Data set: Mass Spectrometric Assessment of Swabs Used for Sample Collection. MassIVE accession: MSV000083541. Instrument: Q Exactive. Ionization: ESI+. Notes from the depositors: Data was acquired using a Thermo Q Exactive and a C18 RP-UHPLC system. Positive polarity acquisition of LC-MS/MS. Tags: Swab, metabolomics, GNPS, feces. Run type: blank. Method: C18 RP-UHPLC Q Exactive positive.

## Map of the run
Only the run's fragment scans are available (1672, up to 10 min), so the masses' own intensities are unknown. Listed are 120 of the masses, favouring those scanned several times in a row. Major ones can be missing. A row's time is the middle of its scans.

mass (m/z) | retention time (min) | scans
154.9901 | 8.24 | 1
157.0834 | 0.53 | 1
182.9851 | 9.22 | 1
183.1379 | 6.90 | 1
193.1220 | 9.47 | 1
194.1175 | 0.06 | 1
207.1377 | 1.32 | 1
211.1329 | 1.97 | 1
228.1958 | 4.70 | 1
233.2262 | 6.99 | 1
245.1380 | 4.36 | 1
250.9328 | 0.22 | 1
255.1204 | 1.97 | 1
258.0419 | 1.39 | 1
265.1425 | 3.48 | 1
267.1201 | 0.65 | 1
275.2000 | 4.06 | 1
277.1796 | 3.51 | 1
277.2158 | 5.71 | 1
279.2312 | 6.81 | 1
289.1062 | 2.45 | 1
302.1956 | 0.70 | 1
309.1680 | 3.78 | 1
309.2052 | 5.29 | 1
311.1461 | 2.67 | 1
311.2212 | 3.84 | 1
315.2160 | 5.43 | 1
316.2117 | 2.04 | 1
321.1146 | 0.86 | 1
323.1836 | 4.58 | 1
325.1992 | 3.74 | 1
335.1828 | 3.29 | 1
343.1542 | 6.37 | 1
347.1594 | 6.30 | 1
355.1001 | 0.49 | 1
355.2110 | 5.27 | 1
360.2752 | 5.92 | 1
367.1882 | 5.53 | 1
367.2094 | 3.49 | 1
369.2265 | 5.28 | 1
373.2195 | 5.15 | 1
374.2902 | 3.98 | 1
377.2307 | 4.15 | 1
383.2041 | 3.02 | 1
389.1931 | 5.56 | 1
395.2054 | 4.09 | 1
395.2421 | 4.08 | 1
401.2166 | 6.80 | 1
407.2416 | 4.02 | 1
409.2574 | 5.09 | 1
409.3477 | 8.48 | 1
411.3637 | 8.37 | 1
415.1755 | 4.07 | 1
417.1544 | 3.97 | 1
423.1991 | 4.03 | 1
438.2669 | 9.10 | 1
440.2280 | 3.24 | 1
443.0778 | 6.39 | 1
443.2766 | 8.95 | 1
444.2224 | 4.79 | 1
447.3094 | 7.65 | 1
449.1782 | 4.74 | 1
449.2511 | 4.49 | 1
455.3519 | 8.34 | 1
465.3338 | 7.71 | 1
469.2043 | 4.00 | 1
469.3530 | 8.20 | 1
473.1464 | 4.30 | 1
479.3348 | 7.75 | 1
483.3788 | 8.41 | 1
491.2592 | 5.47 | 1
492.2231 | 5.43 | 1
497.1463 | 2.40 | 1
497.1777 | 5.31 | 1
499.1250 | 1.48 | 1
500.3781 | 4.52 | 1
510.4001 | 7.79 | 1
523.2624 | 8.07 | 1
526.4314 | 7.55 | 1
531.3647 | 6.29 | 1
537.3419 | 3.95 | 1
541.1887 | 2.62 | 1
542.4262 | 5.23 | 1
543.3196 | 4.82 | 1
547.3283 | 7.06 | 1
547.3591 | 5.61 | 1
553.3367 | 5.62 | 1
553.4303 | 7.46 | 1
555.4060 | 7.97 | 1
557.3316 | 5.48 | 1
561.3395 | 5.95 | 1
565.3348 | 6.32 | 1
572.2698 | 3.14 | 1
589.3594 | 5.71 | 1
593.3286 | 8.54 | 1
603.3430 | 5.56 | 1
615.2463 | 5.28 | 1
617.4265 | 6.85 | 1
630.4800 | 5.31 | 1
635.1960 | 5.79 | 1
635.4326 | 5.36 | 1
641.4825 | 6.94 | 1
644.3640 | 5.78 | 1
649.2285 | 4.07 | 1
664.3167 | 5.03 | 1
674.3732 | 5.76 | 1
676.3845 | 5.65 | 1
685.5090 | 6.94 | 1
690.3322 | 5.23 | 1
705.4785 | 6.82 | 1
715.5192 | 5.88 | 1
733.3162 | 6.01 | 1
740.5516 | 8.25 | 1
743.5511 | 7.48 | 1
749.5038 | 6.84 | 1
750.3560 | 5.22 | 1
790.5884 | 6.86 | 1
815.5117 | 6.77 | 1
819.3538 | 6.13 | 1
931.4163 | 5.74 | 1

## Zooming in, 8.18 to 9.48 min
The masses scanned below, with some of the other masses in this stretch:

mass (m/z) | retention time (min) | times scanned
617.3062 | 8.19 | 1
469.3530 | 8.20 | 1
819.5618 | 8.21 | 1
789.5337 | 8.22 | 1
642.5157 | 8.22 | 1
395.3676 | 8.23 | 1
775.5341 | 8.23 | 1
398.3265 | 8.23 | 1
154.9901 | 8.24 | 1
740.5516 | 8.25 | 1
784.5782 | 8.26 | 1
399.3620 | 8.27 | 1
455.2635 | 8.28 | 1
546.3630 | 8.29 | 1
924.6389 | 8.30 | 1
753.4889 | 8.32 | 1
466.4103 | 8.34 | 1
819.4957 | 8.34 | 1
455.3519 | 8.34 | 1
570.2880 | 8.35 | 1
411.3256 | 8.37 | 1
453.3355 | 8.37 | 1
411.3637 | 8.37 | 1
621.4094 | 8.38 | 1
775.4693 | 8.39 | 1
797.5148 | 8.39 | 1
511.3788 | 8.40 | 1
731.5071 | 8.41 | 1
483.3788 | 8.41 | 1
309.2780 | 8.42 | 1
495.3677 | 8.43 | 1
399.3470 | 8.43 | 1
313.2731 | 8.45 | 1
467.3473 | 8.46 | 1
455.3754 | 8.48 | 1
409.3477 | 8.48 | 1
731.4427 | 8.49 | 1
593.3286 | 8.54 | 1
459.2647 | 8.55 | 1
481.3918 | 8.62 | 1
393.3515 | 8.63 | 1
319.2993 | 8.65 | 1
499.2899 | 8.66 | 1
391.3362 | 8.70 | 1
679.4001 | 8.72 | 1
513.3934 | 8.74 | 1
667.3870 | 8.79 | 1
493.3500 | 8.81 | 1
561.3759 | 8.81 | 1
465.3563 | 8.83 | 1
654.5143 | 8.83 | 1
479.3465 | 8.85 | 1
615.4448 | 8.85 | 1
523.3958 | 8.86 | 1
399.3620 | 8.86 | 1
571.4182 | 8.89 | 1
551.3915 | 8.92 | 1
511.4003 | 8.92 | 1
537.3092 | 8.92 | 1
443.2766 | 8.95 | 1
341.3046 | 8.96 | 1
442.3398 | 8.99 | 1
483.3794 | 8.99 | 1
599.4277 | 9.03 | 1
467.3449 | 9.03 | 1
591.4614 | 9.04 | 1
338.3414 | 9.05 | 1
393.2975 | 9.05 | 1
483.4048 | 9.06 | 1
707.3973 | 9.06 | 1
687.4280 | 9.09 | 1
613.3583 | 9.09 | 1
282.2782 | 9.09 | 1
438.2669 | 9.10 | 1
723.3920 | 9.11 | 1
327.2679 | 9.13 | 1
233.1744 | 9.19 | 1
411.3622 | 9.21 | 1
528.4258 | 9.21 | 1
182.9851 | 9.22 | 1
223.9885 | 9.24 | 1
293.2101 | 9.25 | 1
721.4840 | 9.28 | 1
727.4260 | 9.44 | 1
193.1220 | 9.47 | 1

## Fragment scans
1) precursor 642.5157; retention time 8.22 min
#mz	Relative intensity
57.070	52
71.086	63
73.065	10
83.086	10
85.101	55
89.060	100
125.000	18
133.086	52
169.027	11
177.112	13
C33H72NO10+; most likely C33H68O10 as [M+NH4]+. No structure assigned. (p = 0.97).
Peak formulas, by exact mass:
177.112: C8H17O4+
133.086: C6H13O3+
89.060: C4H9O2+
85.101: C6H13+
83.086: C6H11+
73.065: C4H9O+
71.086: C5H11+
57.070: C4H9+

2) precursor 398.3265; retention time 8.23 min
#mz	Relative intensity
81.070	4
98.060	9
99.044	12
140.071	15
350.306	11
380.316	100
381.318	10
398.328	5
Composition C23H44NO4+; not identified further. (p = 0.99).
Peak formulas, by exact mass:
398.328: C23H44NO4+ precursor
380.316: C23H42NO3+ (loss of H2O)
350.306: C22H40NO2+ (loss of CH4O2)
140.071: C7H10NO2+
99.044: C5H7O2+
98.060: C5H8NO+
81.070: C6H9+

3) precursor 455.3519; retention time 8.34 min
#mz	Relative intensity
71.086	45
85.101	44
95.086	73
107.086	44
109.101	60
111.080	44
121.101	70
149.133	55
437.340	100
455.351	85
C30H47O3+; most likely C30H46O3 as [M+H]+. No structure assigned. (p = 0.78).
Peak formulas, by exact mass:
455.351: C30H47O3+ precursor
437.340: C30H45O2+ (loss of H2O)
149.133: C11H17+
121.101: C9H13+
111.080: C7H11O+
109.101: C8H13+
107.086: C8H11+
95.086: C7H11+
85.101: C6H13+
71.086: C5H11+

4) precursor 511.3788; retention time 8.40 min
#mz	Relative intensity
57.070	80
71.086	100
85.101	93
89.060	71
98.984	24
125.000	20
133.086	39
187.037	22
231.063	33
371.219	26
Fragments with one fitting formula: 133.086 C6H13O3+, 89.060 C4H9O2+, 85.101 C6H13+, 71.086 C5H11+, 57.070 C4H9+. Commonly read as 133.086 (polyethylene glycol unit), 89.060 (polyethylene glycol unit), though other structures fit. No formula scored well. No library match.

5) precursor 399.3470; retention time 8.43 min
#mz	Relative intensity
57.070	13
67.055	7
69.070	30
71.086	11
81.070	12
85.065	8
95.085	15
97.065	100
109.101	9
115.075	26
C24H47O4+; most likely C24H46O4 as [M+H]+. No structure assigned. (p = 0.85).
Peak formulas, by exact mass:
115.075: C6H11O2+
109.101: C8H13+
97.065: C6H9O+
95.085: C7H11+
85.065: C5H9O+
81.070: C6H9+
71.086: C5H11+
69.070: C5H9+
67.055: C5H7+
57.070: C4H9+

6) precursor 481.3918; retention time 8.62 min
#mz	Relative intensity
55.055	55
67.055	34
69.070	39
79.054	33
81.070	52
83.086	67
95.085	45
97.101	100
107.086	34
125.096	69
Fragments with one fitting formula: 125.096 C8H13O+, 107.086 C8H11+, 97.101 C7H13+, 95.085 C7H11+, 83.086 C6H11+, 81.070 C6H9+, 79.054 C6H7+, 69.070 C5H9+, 67.055 C5H7+, 55.055 C4H7+. No formula scored well. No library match.

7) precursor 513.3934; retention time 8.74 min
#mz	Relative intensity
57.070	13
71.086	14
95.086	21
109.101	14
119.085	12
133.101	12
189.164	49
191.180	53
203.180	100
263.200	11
Level 3: related to the [M+H]+ ion of Oleanolic acid 3-acetate, CC(=O)OC1CCC2(C)C(CCC3(C)C2CC=C2C4CC(C)(C)CCC4(C(=O)O)CCC23C)C1(C)C, with +CH2 (+14.0157 Da). So [M+H]+ of C33H52O4. Suggests one more CH2 (methylated form or homolog). The scaffold is a hypothesis.
Peak formulas, by exact mass:
263.200: C17H27O2+
203.180: C15H23+
191.180: C14H23+
189.164: C14H21+
133.101: C10H13+
119.085: C9H11+
109.101: C8H13+
95.086: C7H11+

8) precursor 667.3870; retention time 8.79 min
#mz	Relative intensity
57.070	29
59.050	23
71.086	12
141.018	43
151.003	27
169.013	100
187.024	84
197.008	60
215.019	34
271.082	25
Fragments with one fitting formula: 71.086 C5H11+, 59.050 C3H7O+, 57.070 C4H9+. No formula scored well. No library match.

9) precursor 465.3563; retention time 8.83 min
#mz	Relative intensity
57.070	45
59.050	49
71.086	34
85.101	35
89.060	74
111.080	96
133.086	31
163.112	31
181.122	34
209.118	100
C28H49O5+; most likely C28H48O5 as [M+H]+. No structure assigned. A better scan would help confirm this. (p = 0.70).
Peak formulas, by exact mass:
209.118: C12H17O3+
181.122: C11H17O2+
163.112: C11H15O+
111.080: C7H11O+
85.101: C6H13+
71.086: C5H11+
59.050: C3H7O+
57.070: C4H9+

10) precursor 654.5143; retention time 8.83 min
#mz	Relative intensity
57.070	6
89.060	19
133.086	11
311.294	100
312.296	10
Likely CCCCCCCCCCCCCCCCCC(=O)OCCOCCOCCOCCOCCOCCOCCOCCO or a close isomer (C34H68O10, [M+NH4]+). (p = 0.73). Likely class: Fatty Acyls.
Peak formulas, by exact mass:
311.294: C20H39O2+
57.070: C4H9+

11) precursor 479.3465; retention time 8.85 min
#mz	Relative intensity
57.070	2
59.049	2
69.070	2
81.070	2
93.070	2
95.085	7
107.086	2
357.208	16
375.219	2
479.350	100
Ion formula probably C30H48NaO3+. A better scan would help confirm this. (p = 0.79).
Candidates for C30H48O3 [M+Na]+, with the chance of each:
Testosterone undecanoate, CCCCCCCCCCC(=O)OC1CCC2C3CCC4=CC(=O)CCC4(C)C3CCC12C (0.25)
none of these (0.75)
Peak formulas, by exact mass:
479.350: C30H48NaO3+ precursor
107.086: C8H11+
95.085: C7H11+
93.070: C7H9+
81.070: C6H9+
69.070: C5H9+
59.049: C3H7O+
57.070: C4H9+

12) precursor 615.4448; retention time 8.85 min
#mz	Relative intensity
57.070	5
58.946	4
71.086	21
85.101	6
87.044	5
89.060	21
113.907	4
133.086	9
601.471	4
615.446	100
Ion formula probably C32H64NaO9+. (p = 0.65).
Candidates for C32H64O9 [M+Na]+, with the chance of each:
CCCCCCCCCCCCCCCCCC(=O)OCCOCCOCCOCCOCCOCCOCCO (0.10)
none of these (0.90)
Peak formulas, by exact mass:
615.446: C32H64NaO9+ precursor
87.044: C4H7O2+
85.101: C6H13+
71.086: C5H11+
57.070: C4H9+

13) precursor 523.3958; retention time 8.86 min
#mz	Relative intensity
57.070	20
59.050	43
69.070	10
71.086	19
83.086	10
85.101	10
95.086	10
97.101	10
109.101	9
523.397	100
Fragments with one fitting formula: 109.101 C8H13+, 97.101 C7H13+, 95.086 C7H11+, 85.101 C6H13+, 83.086 C6H11+, 71.086 C5H11+, 69.070 C5H9+, 59.050 C3H7O+, 57.070 C4H9+. Formula candidates: C29H56NaO6+ 0.09. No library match.

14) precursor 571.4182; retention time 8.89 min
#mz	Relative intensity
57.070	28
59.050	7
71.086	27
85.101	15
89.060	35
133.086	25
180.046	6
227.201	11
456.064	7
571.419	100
C30H60NaO8+; most likely C30H60O8 as [M+Na]+. No structure assigned. Another ion of the same compound would help confirm this. (p = 0.71).
Peak formulas, by exact mass:
571.419: C30H60NaO8+ precursor
227.201: C14H27O2+
85.101: C6H13+
71.086: C5H11+
59.050: C3H7O+
57.070: C4H9+

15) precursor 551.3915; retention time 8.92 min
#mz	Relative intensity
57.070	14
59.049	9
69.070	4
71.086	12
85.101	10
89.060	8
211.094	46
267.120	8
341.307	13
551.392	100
Ion formula probably C30H56NaO7+.
Peak formulas, by exact mass:
551.392: C30H56NaO7+ precursor
267.120: C12H20NaO5+
211.094: C9H16NaO4+
85.101: C6H13+
71.086: C5H11+
69.070: C5H9+
59.049: C3H7O+
57.070: C4H9+

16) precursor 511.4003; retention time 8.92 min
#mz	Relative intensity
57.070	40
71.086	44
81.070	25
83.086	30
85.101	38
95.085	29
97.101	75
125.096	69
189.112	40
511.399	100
Ion formula probably C30H55O6+. (p = 0.81). Likely class: Glycerolipids.
Peak formulas, by exact mass:
511.399: C30H55O6+ precursor
189.112: C9H17O4+
125.096: C8H13O+
97.101: C7H13+
95.085: C7H11+
85.101: C6H13+
83.086: C6H11+
81.070: C6H9+
71.086: C5H11+
57.070: C4H9+

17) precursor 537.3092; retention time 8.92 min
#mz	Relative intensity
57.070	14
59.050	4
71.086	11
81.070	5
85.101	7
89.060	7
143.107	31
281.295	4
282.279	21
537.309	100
Ion formula probably C31H47NaO4P+. Another ion of the same compound would help confirm this.

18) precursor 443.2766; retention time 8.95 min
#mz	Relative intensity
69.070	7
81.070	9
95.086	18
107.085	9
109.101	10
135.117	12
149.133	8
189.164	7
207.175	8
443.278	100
C25H40NaO5+; most likely C25H40O5 as [M+Na]+. No structure assigned. (p = 0.85).
Peak formulas, by exact mass:
443.278: C25H40NaO5+ precursor
207.175: C14H23O+
189.164: C14H21+
149.133: C11H17+
135.117: C10H15+
109.101: C8H13+
107.085: C8H11+
95.086: C7H11+
81.070: C6H9+
69.070: C5H9+

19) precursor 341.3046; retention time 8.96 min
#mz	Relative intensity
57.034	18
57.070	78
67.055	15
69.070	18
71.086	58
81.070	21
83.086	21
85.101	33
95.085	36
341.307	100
Composition C21H41O3+; not identified further. (p = 1.00). Likely class: Glycerolipids.
Peak formulas, by exact mass:
341.307: C21H41O3+ precursor
95.085: C7H11+
85.101: C6H13+
83.086: C6H11+
81.070: C6H9+
71.086: C5H11+
69.070: C5H9+
67.055: C5H7+
57.070: C4H9+
57.034: C3H5O+

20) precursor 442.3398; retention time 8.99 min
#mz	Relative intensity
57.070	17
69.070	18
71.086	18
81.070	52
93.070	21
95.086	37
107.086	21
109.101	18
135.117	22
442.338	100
Fragments with one fitting formula: 135.117 C10H15+, 109.101 C8H13+, 107.086 C8H11+, 95.086 C7H11+, 93.070 C7H9+, 81.070 C6H9+, 71.086 C5H11+, 69.070 C5H9+, 57.070 C4H9+. No formula scored well. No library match.

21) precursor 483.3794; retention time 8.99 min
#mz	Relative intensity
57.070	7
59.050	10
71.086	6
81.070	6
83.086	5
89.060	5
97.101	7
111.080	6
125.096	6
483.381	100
Fragments with one fitting formula: 125.096 C8H13O+, 111.080 C7H11O+, 97.101 C7H13+, 89.060 C4H9O2+, 83.086 C6H11+, 81.070 C6H9+, 71.086 C5H11+, 59.050 C3H7O+, 57.070 C4H9+. Commonly read as 89.060 (polyethylene glycol unit), though other structures fit. No formula scored well. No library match.

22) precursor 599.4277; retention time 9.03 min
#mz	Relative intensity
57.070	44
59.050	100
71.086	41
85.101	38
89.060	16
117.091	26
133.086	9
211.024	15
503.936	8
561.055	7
Formula candidates: C30H64O9P+ 0.63; C35H60NaO6+ 0.17; C37H59O6+ 0.13. Top candidate: [M+H]+ of C30H63O9P. Assuming C30H64O9P+: assigned product ions: 133.086 C6H13O3+, 117.091 C6H13O2+, 89.060 C4H9O2+, 85.101 C6H13+, 71.086 C5H11+, 59.050 C3H7O+, 57.070 C4H9+. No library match.

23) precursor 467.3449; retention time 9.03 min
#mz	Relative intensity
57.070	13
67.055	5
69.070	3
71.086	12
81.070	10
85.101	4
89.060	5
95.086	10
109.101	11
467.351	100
Fragments with one fitting formula: 109.101 C8H13+, 95.086 C7H11+, 89.060 C4H9O2+, 85.101 C6H13+, 81.070 C6H9+, 71.086 C5H11+, 69.070 C5H9+, 67.055 C5H7+, 57.070 C4H9+. Commonly read as 89.060 (polyethylene glycol unit), though other structures fit. No formula scored well. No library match.

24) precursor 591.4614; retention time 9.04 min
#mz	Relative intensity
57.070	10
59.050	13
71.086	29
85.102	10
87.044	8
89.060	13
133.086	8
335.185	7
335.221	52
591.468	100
Fragments with one fitting formula: 133.086 C6H13O3+, 89.060 C4H9O2+, 87.044 C4H7O2+, 85.102 C6H13+, 71.086 C5H11+, 59.050 C3H7O+, 57.070 C4H9+. Commonly read as 133.086 (polyethylene glycol unit), 89.060 (polyethylene glycol unit), though other structures fit. No formula scored well. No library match.

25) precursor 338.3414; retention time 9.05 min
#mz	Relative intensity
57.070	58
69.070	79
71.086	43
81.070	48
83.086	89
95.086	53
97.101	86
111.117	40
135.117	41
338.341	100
C22H44NO+; most likely C22H43NO as [M+H]+. No structure assigned. (p = 0.95). Likely class: Fatty Acyls.
Peak formulas, by exact mass:
338.341: C22H44NO+ precursor
135.117: C10H15+
111.117: C8H15+
97.101: C7H13+
95.086: C7H11+
83.086: C6H11+
81.070: C6H9+
71.086: C5H11+
69.070: C5H9+
57.070: C4H9+

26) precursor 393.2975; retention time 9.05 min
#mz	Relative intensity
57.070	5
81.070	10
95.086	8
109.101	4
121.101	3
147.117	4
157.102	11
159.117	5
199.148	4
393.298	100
Tentatively Di(2-ethylhexyl) adipate, CCCCC(CC)COC(=O)CCCCC(=O)OCC(CC)CCCC or a related isomer (C22H42O4, [M+Na]+). (p = 0.55). Likely class: Fatty Acyls. A better scan would help confirm this.
Candidates for C22H42O4 [M+Na]+, with the chance of each:
Di(2-ethylhexyl) adipate, CCCCC(CC)COC(=O)CCCCC(=O)OCC(CC)CCCC (0.36)
Dioctyl adipate, CCCCCCCCOC(=O)CCCCC(=O)OCCCCCCCC (0.03)
none of these (0.61)
Peak formulas, by exact mass:
393.298: C22H42NaO4+ precursor
199.148: C15H19+
159.117: C12H15+
157.102: C12H13+
147.117: C11H15+
121.101: C9H13+
109.101: C8H13+
95.086: C7H11+
81.070: C6H9+
57.070: C4H9+

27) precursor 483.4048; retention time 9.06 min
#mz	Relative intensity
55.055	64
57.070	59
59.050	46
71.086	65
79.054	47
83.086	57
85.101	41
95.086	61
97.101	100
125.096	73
Tentatively CCCCCCCCCCCCCCCCC(=O)OCC(CO)OC(=O)CCCCCCCOC or a related isomer (C29H56O6, [M+H-H2O]+). (p = 0.50).
Peak formulas, by exact mass:
125.096: C8H13O+
97.101: C7H13+
95.086: C7H11+
85.101: C6H13+
83.086: C6H11+
79.054: C6H7+
71.086: C5H11+
59.050: C3H7O+
57.070: C4H9+
55.055: C4H7+

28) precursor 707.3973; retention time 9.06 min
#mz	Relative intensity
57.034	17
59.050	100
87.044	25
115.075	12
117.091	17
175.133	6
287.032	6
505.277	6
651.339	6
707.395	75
Fragments with one fitting formula: 117.091 C6H13O2+, 115.075 C6H11O2+, 87.044 C4H7O2+, 59.050 C3H7O+, 57.034 C3H5O+. No formula scored well. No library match.

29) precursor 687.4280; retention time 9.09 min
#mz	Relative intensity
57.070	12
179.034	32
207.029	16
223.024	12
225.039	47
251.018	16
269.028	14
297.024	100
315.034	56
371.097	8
Fragments with one fitting formula: 57.070 C4H9+. No formula scored well. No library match.

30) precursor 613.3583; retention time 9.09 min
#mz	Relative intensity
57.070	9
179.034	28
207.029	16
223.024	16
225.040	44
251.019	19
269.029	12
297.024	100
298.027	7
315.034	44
Formula candidates: C32H53O11+ 0.67. Top candidate: [M+H]+ of C32H52O11. Assuming C32H53O11+: peaks explained: 315.034 C12H11O10+, 297.024 C12H9O9+, 269.029 C11H9O8+, 251.019 C11H7O7+, 225.040 C10H9O6+, 223.024 C10H7O6+, 207.029 C10H7O5+, 179.034 C9H7O4+, 57.070 C4H9+. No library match.

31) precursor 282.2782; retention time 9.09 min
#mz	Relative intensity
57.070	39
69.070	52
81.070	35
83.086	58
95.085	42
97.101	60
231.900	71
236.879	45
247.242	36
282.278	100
Ion formula probably C18H36NO+. (p = 0.80).
Peak formulas, by exact mass:
282.278: C18H36NO+ precursor
247.242: C18H31+ (loss of H2O + NH3)
97.101: C7H13+ (loss of C11H23NO)
95.085: C7H11+ (loss of C11H25NO)
83.086: C6H11+ (loss of C12H25NO)
81.070: C6H9+
69.070: C5H9+
57.070: C4H9+

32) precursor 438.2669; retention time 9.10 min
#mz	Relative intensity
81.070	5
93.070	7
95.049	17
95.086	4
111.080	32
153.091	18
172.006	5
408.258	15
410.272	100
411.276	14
Level 4: C24H39NO4S | [M+H]+.
Peak formulas, by exact mass:
410.272: C23H40NO3S+ (loss of CO)
408.258: C23H38NO3S+ (loss of CH2O)
172.006: C6H6NO3S+
153.091: C9H13O2+
111.080: C7H11O+
95.086: C7H11+
95.049: C6H7O+
93.070: C7H9+
81.070: C6H9+

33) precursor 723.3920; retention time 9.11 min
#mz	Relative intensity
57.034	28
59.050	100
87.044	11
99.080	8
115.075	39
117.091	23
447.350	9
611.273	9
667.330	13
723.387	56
Mass differences fit C4H8 to 667.330. Fragments with one fitting formula: 117.091 C6H13O2+, 115.075 C6H11O2+, 99.080 C6H11O+, 87.044 C4H7O2+, 59.050 C3H7O+, 57.034 C3H5O+. No formula scored well. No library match.

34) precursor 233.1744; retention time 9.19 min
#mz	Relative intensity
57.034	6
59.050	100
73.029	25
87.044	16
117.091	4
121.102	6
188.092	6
Composition C12H25O4+; not identified further. (p = 1.00).
Peak formulas, by exact mass:
121.102: C9H13+
117.091: C6H13O2+ (loss of C6H12O2)
87.044: C4H7O2+ (loss of C8H18O2)
73.029: C3H5O2+ (loss of C9H20O2)
59.050: C3H7O+ (loss of C9H18O3)
57.034: C3H5O+ (loss of C9H20O3)

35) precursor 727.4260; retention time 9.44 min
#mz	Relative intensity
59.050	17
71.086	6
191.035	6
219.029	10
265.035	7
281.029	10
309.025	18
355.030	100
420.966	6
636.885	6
Formula candidates: C38H63O13+ 0.70. Top candidate: [M+H]+ of C38H62O13. Assuming C38H63O13+: fragment formulas: 355.030 C14H11O11+, 309.025 C13H9O9+, 281.029 C12H9O8+, 265.035 C12H9O7+, 219.029 C11H7O5+, 191.035 C10H7O4+, 71.086 C5H11+, 59.050 C3H7O+. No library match.

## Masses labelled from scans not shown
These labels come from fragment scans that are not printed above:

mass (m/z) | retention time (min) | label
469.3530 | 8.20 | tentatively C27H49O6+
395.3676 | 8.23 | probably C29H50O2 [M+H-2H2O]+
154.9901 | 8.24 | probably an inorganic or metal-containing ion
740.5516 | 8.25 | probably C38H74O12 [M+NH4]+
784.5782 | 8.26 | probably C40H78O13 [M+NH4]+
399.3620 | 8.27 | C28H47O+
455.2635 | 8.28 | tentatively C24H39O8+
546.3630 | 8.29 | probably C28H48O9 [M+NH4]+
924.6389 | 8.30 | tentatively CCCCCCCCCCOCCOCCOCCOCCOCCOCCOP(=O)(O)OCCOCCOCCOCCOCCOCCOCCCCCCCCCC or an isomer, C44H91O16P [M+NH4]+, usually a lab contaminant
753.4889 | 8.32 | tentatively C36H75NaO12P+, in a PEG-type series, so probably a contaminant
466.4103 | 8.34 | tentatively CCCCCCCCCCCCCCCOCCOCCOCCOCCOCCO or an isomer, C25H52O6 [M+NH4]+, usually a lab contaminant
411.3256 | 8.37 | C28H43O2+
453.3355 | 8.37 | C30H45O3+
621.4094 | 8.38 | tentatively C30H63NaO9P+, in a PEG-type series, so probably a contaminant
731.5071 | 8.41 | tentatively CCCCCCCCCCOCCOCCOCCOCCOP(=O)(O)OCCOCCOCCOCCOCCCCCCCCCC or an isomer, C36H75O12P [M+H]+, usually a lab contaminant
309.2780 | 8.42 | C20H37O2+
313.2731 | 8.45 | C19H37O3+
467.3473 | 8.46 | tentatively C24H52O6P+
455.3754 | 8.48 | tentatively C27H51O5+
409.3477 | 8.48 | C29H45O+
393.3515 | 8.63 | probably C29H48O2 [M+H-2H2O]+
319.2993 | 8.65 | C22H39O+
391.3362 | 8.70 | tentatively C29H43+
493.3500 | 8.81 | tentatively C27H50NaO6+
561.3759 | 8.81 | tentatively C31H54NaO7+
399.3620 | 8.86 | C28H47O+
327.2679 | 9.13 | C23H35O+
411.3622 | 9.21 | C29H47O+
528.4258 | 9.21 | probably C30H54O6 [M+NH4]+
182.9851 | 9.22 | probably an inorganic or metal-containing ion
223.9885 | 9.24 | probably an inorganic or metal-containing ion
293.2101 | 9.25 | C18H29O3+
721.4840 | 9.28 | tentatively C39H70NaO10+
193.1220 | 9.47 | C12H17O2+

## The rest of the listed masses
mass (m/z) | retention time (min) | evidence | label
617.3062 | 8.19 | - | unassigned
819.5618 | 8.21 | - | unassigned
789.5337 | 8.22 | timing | probably [M+Na]+ of the molecule that gives 784.5782 (C40H78O13)
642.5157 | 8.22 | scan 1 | probably C33H68O10 [M+NH4]+
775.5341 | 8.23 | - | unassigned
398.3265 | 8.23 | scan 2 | C23H44NO4+
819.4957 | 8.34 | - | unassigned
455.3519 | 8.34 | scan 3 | probably C30H46O3 [M+H]+
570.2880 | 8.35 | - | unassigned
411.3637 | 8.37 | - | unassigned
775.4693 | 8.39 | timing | probably [M+2Na-H]+ of the molecule that gives 731.5071 (C36H75O12P), usually a lab contaminant
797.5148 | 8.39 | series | probably an ethoxylated polymer, in a series with steps of C2H4O
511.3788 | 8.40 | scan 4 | unassigned
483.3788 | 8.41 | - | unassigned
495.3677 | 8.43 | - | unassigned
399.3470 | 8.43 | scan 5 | probably C24H46O4 [M+H]+
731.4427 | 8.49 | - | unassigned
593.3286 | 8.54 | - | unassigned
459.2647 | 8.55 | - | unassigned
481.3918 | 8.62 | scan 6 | unassigned
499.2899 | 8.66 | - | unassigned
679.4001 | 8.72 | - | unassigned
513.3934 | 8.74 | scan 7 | probably C33H52O4 [M+H]+
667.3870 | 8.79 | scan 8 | unassigned
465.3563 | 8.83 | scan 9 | probably C28H48O5 [M+H]+
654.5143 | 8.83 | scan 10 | likely CCCCCCCCCCCCCCCCCC(=O)OCCOCCOCCOCCOCCOCCOCCOCCO or an isomer, C34H68O10 [M+NH4]+, usually a lab contaminant
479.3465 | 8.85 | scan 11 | tentatively C30H48NaO3+
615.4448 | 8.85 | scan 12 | tentatively C32H64NaO9+
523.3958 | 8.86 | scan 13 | unassigned
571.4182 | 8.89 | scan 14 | probably C30H60O8 [M+Na]+
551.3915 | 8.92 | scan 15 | tentatively C30H56NaO7+
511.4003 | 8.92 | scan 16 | tentatively C30H55O6+
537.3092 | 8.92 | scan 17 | tentatively C31H47NaO4P+
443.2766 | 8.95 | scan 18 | probably C25H40O5 [M+Na]+
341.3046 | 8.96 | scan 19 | C21H41O3+
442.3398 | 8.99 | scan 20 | unassigned
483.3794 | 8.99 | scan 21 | unassigned
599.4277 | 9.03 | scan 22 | unassigned
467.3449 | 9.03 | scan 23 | unassigned
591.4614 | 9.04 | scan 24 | unassigned
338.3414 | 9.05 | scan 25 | probably C22H43NO [M+H]+
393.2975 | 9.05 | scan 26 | tentatively Di(2-ethylhexyl) adipate or an isomer, C22H42O4 [M+Na]+, usually a lab contaminant
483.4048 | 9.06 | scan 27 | tentatively CCCCCCCCCCCCCCCCC(=O)OCC(CO)OC(=O)CCCCCCCOC or an isomer, C29H56O6 [M+H-H2O]+
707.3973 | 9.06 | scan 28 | unassigned
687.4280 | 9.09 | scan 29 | unassigned
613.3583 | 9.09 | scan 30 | unassigned
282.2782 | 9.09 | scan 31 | tentatively C18H36NO+
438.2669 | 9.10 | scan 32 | probably C24H39NO4S [M+H]+
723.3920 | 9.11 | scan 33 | unassigned
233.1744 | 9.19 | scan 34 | C12H25O4+
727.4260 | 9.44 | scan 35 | unassigned

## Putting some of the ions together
- At 8.26 min, 2 masses probably come from one molecule, C40H78O13: 784.5782 [M+NH4]+ and 789.5337 [M+Na]+.
- At 8.41 min, 2 masses probably come from one molecule, tentatively CCCCCCCCCCOCCOCCOCCOCCOP(=O)(O)OCCOCCOCCOCCOCCCCCCCCCC or an isomer (C36H75O12P), usually a lab contaminant: 731.5071 [M+H]+ and 775.4693 [M+2Na-H]+.